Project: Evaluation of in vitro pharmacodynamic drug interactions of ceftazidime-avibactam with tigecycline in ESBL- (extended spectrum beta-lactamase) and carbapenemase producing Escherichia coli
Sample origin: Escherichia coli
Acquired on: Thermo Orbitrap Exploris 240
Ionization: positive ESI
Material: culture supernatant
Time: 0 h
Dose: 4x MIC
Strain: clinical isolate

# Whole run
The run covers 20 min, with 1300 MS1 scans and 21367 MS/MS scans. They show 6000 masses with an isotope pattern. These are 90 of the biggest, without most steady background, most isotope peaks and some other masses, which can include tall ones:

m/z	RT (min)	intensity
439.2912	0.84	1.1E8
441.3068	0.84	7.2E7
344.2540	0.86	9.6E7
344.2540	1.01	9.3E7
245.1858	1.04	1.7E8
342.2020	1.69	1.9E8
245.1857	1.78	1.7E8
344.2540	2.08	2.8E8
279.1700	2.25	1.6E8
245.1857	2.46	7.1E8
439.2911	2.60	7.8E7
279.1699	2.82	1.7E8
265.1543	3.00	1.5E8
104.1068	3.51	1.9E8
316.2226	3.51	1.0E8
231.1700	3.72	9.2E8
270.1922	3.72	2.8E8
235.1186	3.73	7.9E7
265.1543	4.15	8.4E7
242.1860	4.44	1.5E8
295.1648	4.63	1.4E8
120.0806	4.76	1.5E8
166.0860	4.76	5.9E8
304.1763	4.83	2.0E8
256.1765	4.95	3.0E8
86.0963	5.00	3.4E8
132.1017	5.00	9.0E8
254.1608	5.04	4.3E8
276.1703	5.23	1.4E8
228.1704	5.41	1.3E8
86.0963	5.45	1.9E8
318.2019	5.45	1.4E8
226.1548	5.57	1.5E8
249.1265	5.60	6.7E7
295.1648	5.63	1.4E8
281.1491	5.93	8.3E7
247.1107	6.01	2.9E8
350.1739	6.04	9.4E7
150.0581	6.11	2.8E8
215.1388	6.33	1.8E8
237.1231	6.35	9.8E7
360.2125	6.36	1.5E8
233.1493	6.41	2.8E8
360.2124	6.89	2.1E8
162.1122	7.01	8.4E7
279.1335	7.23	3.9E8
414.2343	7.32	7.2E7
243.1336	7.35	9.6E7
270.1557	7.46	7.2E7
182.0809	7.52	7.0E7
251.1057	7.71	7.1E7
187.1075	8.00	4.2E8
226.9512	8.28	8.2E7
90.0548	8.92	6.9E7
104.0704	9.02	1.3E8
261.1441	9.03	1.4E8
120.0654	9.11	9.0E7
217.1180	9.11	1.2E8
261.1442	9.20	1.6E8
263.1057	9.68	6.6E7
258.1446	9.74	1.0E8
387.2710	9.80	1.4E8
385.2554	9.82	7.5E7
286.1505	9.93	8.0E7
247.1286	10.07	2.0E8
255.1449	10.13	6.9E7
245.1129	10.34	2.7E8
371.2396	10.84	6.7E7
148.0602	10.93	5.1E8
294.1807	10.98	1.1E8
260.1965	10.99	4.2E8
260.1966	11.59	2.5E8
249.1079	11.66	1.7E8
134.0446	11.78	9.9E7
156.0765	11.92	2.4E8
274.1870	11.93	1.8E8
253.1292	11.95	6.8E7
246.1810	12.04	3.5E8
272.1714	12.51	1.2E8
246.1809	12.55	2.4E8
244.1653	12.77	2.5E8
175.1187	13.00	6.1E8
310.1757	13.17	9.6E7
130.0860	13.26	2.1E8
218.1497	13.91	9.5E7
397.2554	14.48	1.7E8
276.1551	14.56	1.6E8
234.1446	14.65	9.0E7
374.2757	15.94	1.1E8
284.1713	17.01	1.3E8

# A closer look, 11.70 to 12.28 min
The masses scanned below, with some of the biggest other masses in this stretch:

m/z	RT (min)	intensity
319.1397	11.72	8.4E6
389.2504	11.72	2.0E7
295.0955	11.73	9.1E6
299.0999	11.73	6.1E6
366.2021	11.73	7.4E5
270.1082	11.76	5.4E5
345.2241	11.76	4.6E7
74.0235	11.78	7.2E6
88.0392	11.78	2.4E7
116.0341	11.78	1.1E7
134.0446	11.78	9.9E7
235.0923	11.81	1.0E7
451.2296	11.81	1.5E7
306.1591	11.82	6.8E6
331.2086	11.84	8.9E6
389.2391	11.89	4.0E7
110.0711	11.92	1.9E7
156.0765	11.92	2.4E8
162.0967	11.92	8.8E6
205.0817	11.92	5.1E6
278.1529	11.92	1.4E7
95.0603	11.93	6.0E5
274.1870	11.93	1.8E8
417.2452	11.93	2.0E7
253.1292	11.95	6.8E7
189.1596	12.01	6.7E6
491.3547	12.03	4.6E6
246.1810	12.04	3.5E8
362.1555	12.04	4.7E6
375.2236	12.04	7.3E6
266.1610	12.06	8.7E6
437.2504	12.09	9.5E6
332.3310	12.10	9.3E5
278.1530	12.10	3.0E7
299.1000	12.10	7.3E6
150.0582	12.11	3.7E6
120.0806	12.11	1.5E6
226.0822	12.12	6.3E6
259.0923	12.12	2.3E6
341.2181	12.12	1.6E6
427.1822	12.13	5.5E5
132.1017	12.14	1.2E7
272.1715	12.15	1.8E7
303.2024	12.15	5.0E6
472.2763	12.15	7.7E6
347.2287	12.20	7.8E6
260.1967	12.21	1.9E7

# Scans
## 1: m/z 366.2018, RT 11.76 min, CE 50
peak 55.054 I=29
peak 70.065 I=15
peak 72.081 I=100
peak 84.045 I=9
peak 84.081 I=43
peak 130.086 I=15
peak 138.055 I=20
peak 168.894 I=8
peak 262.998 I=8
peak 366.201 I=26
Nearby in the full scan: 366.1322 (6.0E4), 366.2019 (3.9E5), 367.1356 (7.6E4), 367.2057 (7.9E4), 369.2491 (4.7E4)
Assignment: Best ion formula, uncertain: C18H28N3O5+. (p = 0.71).
Assigned peaks:
- m/z 366.201 C18H28N3O5+ (precursor)
- m/z 138.055 C7H8NO2+
- m/z 130.086 C6H12NO2+
- m/z 84.081 C5H10N+
- m/z 84.045 C4H6NO+
- m/z 72.081 C4H10N+
- m/z 70.065 C4H8N+
- m/z 55.054 C4H7+

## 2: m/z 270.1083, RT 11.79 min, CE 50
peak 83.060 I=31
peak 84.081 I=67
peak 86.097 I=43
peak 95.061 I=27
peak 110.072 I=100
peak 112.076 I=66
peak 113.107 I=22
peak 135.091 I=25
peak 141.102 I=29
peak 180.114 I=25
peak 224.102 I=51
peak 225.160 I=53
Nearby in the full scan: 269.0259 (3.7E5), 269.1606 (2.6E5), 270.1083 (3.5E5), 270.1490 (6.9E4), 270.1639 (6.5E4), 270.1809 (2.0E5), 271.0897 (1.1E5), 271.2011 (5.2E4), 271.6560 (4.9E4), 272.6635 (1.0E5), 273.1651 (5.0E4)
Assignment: The ion is C11H16N3O5+. (p = 0.99). Likely class: Carboxylic acids and derivatives.
Assigned peaks:
- m/z 180.114 C9H14N3O+ (loss of C2H2O4)
- m/z 141.102 C7H13N2O+
- m/z 135.091 C8H11N2+
- m/z 113.107 C6H13N2+
- m/z 112.076 C6H10NO+
- m/z 110.072 C5H8N3+
- m/z 95.061 C5H7N2+
- m/z 86.097 C5H12N+
- m/z 84.081 C5H10N+
- m/z 83.060 C4H7N2+

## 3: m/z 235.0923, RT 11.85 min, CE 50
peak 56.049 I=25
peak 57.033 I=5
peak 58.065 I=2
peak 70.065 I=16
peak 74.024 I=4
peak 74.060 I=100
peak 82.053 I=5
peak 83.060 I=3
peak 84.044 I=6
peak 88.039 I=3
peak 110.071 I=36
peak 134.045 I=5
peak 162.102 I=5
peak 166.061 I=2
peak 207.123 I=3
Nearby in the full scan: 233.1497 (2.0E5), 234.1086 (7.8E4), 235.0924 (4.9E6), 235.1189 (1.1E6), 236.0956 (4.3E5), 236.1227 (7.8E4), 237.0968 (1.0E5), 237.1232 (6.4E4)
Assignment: C8H15N2O6+; most likely C8H14N2O6 as [M+H]+. No structure assigned. (p = 0.99). Likely class: Carboxylic acids and derivatives.
Structure candidates for C8H14N2O6 [M+H]+, most likely first:
- Thr-Asp, CC(O)C(N)C(=O)NC(CC(=O)O)C(=O)O, p=43%
- other, p=57%
Assigned peaks:
- m/z 134.045 C4H8NO4+
- m/z 84.044 C4H6NO+
- m/z 74.060 C3H8NO+
- m/z 70.065 C4H8N+
- m/z 57.033 C3H5O+
- m/z 56.049 C3H6N+

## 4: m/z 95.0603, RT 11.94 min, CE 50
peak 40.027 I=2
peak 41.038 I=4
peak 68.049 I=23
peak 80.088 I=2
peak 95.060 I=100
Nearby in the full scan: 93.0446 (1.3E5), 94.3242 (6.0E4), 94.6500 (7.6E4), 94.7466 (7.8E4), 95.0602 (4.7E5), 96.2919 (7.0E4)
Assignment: C5H7N2+; most likely C5H6N2 as [M+H]+. No structure assigned. (p = 0.91).
Structure candidates for C5H6N2 [M+H]+, most likely first:
- 4-Methylpyrimidine, Cc1ccncn1, p=10%
- other, p=90%
Assigned peaks:
- m/z 95.060 C5H7N2+ (precursor)
- m/z 68.049 C4H6N+ (loss of HCN)
- m/z 41.038 C3H5+ (loss of C2H2N2)

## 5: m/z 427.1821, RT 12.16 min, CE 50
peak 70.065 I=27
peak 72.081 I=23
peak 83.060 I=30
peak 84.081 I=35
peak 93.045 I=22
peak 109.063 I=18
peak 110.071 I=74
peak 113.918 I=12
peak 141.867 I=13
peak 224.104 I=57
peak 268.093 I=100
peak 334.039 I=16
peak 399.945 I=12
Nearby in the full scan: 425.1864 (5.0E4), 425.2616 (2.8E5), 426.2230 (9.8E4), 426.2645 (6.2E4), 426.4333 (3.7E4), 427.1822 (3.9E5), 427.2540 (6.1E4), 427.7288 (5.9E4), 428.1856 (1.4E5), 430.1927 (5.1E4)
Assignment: Low-mass fragments fit 110.071 C5H8N3+, 93.045 C5H5N2+, 84.081 C5H10N+, 83.060 C4H7N2+, 72.081 C4H10N+, 70.065 C4H8N+. Candidate ion formulas, none certain: C18H27N4O8+, score 0.33.

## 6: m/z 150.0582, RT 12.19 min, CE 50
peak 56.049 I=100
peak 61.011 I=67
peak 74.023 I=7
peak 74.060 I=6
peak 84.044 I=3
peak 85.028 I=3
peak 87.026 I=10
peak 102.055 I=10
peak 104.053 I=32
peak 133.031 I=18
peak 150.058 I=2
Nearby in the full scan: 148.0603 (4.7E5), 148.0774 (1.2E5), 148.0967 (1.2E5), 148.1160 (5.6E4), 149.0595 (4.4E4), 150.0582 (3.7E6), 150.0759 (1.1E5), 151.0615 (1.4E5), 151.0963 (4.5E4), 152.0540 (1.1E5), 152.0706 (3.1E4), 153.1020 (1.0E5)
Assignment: [M+H]+, C5H11NO2S, CSCCC(N)C(=O)O, Methionine [level 2] A positional isomer or stereoisomer could give the same spectrum. (Carboxylic acids and derivatives).
Assigned peaks:
- m/z 150.058 C5H12NO2S+ (precursor)
- m/z 133.031 C5H9O2S+ (loss of NH3)
- m/z 104.053 C4H10NS+ (loss of CH2O2)
- m/z 102.055 C4H8NO2+ (loss of CH4S)
- m/z 87.026 C4H7S+ (loss of CH5NO2)
- m/z 85.028 C4H5O2+
- m/z 84.044 C4H6NO+
- m/z 74.060 C3H8NO+ (loss of C2H4OS)
- m/z 74.023 C2H4NO2+ (loss of C3H8S)
- m/z 61.011 C2H5S+ (loss of C3H7NO2)
- m/z 56.049 C3H6N+ (loss of C2H6O2S)

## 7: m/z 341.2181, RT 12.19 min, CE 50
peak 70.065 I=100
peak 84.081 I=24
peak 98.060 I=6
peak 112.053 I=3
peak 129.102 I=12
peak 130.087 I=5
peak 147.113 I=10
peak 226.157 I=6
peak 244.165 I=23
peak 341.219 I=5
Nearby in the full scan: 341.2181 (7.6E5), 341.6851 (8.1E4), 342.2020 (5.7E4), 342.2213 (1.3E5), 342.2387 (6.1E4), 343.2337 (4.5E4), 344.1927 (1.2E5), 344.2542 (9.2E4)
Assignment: C16H28N4O4, seen as [M+H]+. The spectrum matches prolylprolyllysine, NCCCCC(NC(=O)C1CCCN1C(=O)C1CCCN1)C(=O)O (MSI level 2). A positional isomer or stereoisomer could give the same spectrum. Compound class: Organic Polymers / Polypeptides.
Assigned peaks:
- m/z 341.219 C16H29N4O4+ (precursor)
- m/z 244.165 C11H22N3O3+ (loss of C5H7NO)
- m/z 147.113 C6H15N2O2+
- m/z 130.087 C6H12NO2+
- m/z 129.102 C6H13N2O+
- m/z 98.060 C5H8NO+
- m/z 84.081 C5H10N+
- m/z 70.065 C4H8N+ pyrrolinium (proline/pyrrolidine immonium)

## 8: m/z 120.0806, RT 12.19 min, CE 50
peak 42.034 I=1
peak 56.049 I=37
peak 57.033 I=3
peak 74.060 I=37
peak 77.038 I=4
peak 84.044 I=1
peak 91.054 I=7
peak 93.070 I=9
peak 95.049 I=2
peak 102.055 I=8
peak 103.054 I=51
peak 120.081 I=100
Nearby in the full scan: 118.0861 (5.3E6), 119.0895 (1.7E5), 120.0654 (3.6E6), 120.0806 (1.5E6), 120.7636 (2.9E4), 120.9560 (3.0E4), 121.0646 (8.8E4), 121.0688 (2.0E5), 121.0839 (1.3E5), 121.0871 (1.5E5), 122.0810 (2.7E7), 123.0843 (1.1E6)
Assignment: The ion is C8H10N+. May be an in-source fragment. (p = 1.00).
Assigned peaks:
- m/z 120.081 C8H10N+ (precursor)
- m/z 103.054 C8H7+ (loss of NH3)
- m/z 93.070 C7H9+ (loss of HCN)
- m/z 91.054 C7H7+ (loss of CH3N)
- m/z 77.038 C6H5+ (loss of C2H5N)
- m/z 56.049 C3H6N+ (loss of C5H4)

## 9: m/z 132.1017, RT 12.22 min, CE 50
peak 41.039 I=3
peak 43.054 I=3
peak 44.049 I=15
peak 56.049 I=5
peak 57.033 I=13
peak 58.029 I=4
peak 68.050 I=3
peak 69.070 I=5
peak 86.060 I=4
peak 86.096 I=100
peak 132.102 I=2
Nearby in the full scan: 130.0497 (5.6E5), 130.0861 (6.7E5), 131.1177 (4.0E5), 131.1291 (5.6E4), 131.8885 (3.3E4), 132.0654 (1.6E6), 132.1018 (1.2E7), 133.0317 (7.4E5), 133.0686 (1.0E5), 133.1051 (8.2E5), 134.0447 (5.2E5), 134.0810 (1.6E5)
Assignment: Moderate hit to Leucine, CC(C)CC(N)C(=O)O; C6H13NO2 as [M+H]+. The formula is firmer than the structure. Could also be Norleucine (CCCCC(N)C(=O)O). Compound class: Organic acids and derivatives / Carboxylic acids and derivatives.
Assigned peaks:
- m/z 132.102 C6H14NO2+ (precursor)
- m/z 86.096 C5H12N+ (loss of CH2O2)
- m/z 69.070 C5H9+ (loss of CH5NO2)
- m/z 44.049 C2H6N+ (loss of C4H8O2)
- m/z 43.054 C3H7+ (loss of C3H7NO2)
- m/z 41.039 C3H5+ (loss of C3H9NO2)

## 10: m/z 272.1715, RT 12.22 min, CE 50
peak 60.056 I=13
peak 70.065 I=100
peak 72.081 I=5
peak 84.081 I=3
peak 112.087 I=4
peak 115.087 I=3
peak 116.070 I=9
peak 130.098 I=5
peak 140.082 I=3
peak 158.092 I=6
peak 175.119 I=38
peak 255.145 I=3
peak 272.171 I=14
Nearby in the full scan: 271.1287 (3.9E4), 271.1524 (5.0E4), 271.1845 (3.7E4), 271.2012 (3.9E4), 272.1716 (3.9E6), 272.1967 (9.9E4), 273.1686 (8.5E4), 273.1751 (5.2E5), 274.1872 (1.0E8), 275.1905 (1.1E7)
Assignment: C11H22N5O3+; most likely C11H21N5O3 as [M+H]+. No structure assigned. (p = 0.97). Likely class: Carboxylic acids and derivatives.
Structure candidates for C11H21N5O3 [M+H]+, most likely first:
- NC(N)=NCCCC(N)C(=O)N1CCCC1C(=O)O, p=40%
- Prolylarginine, N=C(N)NCCCC(NC(=O)C1CCCN1)C(=O)O, p=7%
- other, p=53%
Assigned peaks:
- m/z 272.171 C11H22N5O3+ (precursor)
- m/z 175.119 C6H15N4O2+ (loss of C5H7NO)
- m/z 158.092 C6H12N3O2+
- m/z 130.098 C5H12N3O+
- m/z 116.070 C5H10NO2+
- m/z 112.087 C5H10N3+
- m/z 72.081 C4H10N+
- m/z 70.065 C4H8N+

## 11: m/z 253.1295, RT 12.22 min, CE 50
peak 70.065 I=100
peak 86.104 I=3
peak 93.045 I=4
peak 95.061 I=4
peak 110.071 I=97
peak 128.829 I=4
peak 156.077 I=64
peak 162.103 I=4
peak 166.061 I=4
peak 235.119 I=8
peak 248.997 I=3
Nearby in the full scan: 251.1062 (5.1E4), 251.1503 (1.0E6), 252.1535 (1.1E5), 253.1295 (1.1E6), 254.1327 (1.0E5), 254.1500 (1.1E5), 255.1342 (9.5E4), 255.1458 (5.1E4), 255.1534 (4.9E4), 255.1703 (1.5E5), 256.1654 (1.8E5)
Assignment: The ion is C11H17N4O3+. (p = 1.00). Likely class: Carboxylic acids and derivatives.
Assigned peaks:
- m/z 235.119 C11H15N4O2+ (loss of H2O)
- m/z 156.077 C6H10N3O2+ (loss of C5H7NO)
- m/z 110.071 C5H8N3+
- m/z 70.065 C4H8N+

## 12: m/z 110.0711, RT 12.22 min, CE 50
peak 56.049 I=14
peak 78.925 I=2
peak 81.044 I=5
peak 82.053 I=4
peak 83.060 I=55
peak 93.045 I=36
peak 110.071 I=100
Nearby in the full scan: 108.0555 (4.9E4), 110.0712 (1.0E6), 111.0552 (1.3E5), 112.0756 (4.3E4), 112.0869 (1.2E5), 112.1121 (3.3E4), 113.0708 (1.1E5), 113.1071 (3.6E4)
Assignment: Elutes with scan 11, which has this ion among its fragments, so it may be a piece formed before the scan. Going by this scan only: The ion is C5H8N3+. May be an in-source fragment. (p = 1.00).
Assigned peaks:
- m/z 110.071 C5H8N3+ (precursor)
- m/z 93.045 C5H5N2+ (loss of NH3)
- m/z 83.060 C4H7N2+ (loss of HCN)
- m/z 81.044 C4H5N2+ (loss of CH3N)
- m/z 56.049 C3H6N+ (loss of C2H2N2)

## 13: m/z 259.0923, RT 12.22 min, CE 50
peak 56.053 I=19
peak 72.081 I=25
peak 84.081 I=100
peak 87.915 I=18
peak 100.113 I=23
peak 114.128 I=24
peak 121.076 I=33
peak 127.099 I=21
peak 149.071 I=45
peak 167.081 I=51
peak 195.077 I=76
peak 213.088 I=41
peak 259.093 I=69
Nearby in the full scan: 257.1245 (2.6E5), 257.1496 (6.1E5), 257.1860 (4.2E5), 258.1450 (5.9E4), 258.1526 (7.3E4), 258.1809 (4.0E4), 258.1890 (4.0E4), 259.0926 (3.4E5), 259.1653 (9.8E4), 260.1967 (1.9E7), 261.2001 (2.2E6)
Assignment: C10H15N2O6+; most likely C10H14N2O6 as [M+H]+. No structure assigned. (p = 0.90). Likely class: Carboxylic acids and derivatives.
Structure candidates for C10H14N2O6 [M+H]+, most likely first:
- O=C(O)CCC1N=C(O)C(CCC(=O)O)N=C1O, p=18%
- N#CCCC(NC(CCC(=O)O)C(=O)O)C(=O)O (in silico), p=13%
- 5,10-dioxo-1,6-diazecane-2,7-dicarboxylic acid, O=C1CCC(C(=O)O)NC(=O)CCC(C(=O)O)N1, p=4%
- PyroGlu-Glu, O=C(O)CCC(NC(=O)C1CCC(=O)N1)C(=O)O, p=3%
- other, p=62%
Assigned peaks:
- m/z 259.093 C10H15N2O6+ (precursor)
- m/z 213.088 C9H13N2O4+ (loss of CH2O2)
- m/z 195.077 C9H11N2O3+ (loss of CH2O2 + H2O)
- m/z 167.081 C8H11N2O2+ (loss of C2H4O4)
- m/z 149.071 C8H9N2O+
- m/z 121.076 C7H9N2+
- m/z 84.081 C5H10N+
- m/z 72.081 C4H10N+

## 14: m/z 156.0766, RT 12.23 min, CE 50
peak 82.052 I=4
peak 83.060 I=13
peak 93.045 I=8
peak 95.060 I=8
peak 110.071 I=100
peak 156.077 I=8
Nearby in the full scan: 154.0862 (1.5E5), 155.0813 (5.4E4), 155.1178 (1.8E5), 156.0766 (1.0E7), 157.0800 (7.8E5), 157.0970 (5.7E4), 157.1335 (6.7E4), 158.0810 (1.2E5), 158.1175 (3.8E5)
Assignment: C6H9N3O2, seen as [M+H]+. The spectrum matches histidine, NC(Cc1cnc[nH]1)C(=O)O (MSI level 2). A positional isomer or stereoisomer could give the same spectrum. Belongs to Carboxylic acids and derivatives.
Assigned peaks:
- m/z 156.077 C6H10N3O2+ (precursor)
- m/z 110.071 C5H8N3+ histidine immonium
- m/z 95.060 C5H7N2+ (loss of CH3NO2)
- m/z 93.045 C5H5N2+ (loss of CH5NO2)
- m/z 83.060 C4H7N2+ (loss of C2H3NO2)

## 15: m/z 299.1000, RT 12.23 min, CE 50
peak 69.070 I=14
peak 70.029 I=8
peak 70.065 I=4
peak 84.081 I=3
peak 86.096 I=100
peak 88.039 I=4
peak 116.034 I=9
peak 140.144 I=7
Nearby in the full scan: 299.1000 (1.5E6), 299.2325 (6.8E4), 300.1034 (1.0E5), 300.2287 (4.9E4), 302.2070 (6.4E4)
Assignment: C9H20N2O7P+; most likely C9H19N2O7P as [M+H]+. No structure assigned. (p = 0.99). Likely class: Carboxylic acids and derivatives.
Structure candidates for C9H19N2O7P [M+H]+, most likely first:
- CCC(C)C(N)C(=O)NC(COP(=O)(O)O)C(=O)O (in silico), p=19%
- CC(C)CC(N)C(=O)NC(COP(=O)(O)O)C(=O)O (in silico), p=4%
- other, p=77%
Assigned peaks:
- m/z 140.144 C9H18N+
- m/z 116.034 C4H6NO3+
- m/z 88.039 C3H6NO2+
- m/z 86.096 C5H12N+
- m/z 70.065 C4H8N+
- m/z 70.029 C3H4NO+
- m/z 69.070 C5H9+

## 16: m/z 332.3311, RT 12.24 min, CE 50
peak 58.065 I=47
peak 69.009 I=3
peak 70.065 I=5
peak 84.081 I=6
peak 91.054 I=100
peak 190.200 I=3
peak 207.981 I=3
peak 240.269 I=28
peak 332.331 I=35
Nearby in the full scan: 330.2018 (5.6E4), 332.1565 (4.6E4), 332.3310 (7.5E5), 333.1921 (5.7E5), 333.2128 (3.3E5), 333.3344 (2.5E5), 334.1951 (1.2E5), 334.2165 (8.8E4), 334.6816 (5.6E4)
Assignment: The ion is C23H42N+. (p = 1.00). Likely class: Benzene and substituted derivatives.
Assigned peaks:
- m/z 332.331 C23H42N+ (precursor)
- m/z 240.269 C16H34N+ (loss of C7H8)
- m/z 91.054 C7H7+
- m/z 84.081 C5H10N+
- m/z 70.065 C4H8N+
- m/z 58.065 C3H8N+

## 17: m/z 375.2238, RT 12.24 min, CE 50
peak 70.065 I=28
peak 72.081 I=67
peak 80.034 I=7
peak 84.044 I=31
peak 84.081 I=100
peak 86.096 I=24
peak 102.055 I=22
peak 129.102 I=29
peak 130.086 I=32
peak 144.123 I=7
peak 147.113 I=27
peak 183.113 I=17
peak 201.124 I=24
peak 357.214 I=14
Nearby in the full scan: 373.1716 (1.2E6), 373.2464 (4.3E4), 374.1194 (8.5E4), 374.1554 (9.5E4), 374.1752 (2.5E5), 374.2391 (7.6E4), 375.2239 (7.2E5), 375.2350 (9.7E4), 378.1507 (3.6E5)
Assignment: C16H31N4O6+; most likely C16H30N4O6 as [M+H]+. No structure assigned. (p = 1.00). Likely class: Polypeptides.
Structure candidates for C16H30N4O6 [M+H]+, most likely first:
- glutamylvalyllysine, CC(C)C(NC(=O)C(N)CCC(=O)O)C(=O)NC(CCCCN)C(=O)O, p=54%
- other, p=46%
Assigned peaks:
- m/z 357.214 C16H29N4O5+ (loss of H2O)
- m/z 201.124 C9H17N2O3+
- m/z 183.113 C9H15N2O2+
- m/z 147.113 C6H15N2O2+
- m/z 130.086 C6H12NO2+
- m/z 129.102 C6H13N2O+
- m/z 102.055 C4H8NO2+
- m/z 86.096 C5H12N+
- m/z 84.081 C5H10N+
- m/z 84.044 C4H6NO+
- m/z 80.034 CH6NO3+
- m/z 72.081 C4H10N+
- m/z 70.065 C4H8N+

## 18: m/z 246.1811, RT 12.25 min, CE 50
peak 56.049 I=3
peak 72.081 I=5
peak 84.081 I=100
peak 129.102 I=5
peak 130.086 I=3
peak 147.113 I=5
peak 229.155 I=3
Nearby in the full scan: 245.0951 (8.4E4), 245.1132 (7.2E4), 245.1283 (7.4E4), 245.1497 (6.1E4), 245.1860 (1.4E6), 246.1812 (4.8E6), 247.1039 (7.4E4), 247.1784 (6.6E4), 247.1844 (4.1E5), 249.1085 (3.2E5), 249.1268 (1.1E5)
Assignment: C11H24N3O3+; most likely C11H23N3O3 as [M+H]+. No structure assigned. (p = 1.00). Likely class: Carboxylic acids and derivatives.
Assigned peaks:
- m/z 147.113 C6H15N2O2+ (loss of C5H9NO)
- m/z 129.102 C6H13N2O+
- m/z 84.081 C5H10N+
- m/z 72.081 C4H10N+

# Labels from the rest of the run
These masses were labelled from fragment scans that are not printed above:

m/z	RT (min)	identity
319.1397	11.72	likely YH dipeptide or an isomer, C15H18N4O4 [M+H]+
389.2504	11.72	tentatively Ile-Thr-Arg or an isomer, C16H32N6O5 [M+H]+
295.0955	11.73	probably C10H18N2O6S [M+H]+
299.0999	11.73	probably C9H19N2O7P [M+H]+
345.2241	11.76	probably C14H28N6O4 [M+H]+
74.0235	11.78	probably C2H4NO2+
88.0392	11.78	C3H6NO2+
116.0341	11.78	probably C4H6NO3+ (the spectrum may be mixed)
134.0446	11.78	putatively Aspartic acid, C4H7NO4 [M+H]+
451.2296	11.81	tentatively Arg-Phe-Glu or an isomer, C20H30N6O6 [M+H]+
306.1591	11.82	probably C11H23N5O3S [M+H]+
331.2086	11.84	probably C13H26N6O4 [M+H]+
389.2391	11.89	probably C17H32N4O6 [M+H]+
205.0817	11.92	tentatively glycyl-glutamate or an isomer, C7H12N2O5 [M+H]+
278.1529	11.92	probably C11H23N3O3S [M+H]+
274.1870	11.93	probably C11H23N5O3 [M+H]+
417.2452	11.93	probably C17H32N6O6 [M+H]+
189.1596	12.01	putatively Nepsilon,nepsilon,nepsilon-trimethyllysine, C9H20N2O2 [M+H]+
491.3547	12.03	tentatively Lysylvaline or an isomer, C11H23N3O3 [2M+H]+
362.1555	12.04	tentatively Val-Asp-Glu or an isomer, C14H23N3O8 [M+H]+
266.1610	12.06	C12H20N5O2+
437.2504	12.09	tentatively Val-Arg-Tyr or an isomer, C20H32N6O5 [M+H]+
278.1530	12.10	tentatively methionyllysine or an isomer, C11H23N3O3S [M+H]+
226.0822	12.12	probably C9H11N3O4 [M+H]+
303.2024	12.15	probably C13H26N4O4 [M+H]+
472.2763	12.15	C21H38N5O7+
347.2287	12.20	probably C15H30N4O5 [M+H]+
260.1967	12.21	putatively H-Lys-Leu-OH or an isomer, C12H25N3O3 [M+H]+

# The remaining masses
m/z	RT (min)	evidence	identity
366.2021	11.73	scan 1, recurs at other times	tentatively C18H28N3O5+ (perhaps background, or a peak's tail)
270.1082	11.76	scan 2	C11H16N3O5+
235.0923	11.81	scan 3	probably C8H14N2O6 [M+H]+
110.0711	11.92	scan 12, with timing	C5H8N3+, probably an in-source fragment of the molecule that gives 156.0765 (putatively histidine)
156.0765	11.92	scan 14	putatively histidine, C6H9N3O2 [M+H]+
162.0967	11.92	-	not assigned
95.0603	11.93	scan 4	probably C5H6N2 [M+H]+
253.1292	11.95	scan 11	C11H17N4O3+
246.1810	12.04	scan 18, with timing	probably [M+H]+ of the molecule that gives 491.3547 (tentatively Lysylvaline or an isomer)
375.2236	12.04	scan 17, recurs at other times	probably C16H30N4O6 [M+H]+ (perhaps background, or a peak's tail)
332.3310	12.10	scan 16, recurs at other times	C23H42N+ (perhaps background, or a peak's tail)
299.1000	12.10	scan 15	probably C9H19N2O7P [M+H]+
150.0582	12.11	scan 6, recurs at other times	putatively Methionine, C5H11NO2S [M+H]+ (perhaps background, or a peak's tail)
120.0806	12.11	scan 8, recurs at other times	C8H10N+ (perhaps background, or a peak's tail)
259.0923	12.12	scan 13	probably C10H14N2O6 [M+H]+
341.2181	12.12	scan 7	putatively prolylprolyllysine, C16H28N4O4 [M+H]+
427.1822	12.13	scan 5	not assigned
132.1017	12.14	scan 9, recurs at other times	tentatively Leucine or an isomer, C6H13NO2 [M+H]+ (perhaps background, or a peak's tail)
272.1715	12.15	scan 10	probably C11H21N5O3 [M+H]+

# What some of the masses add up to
- At 11.92 min, 2 masses probably come from one molecule, putatively histidine (C6H9N3O2): 156.0765 [M+H]+ and 110.0711 fragment.
- At 12.03 min, 2 masses probably come from one molecule, tentatively Lysylvaline or an isomer (C11H23N3O3): 491.3547 [2M+H]+ and 246.1810 [M+H]+.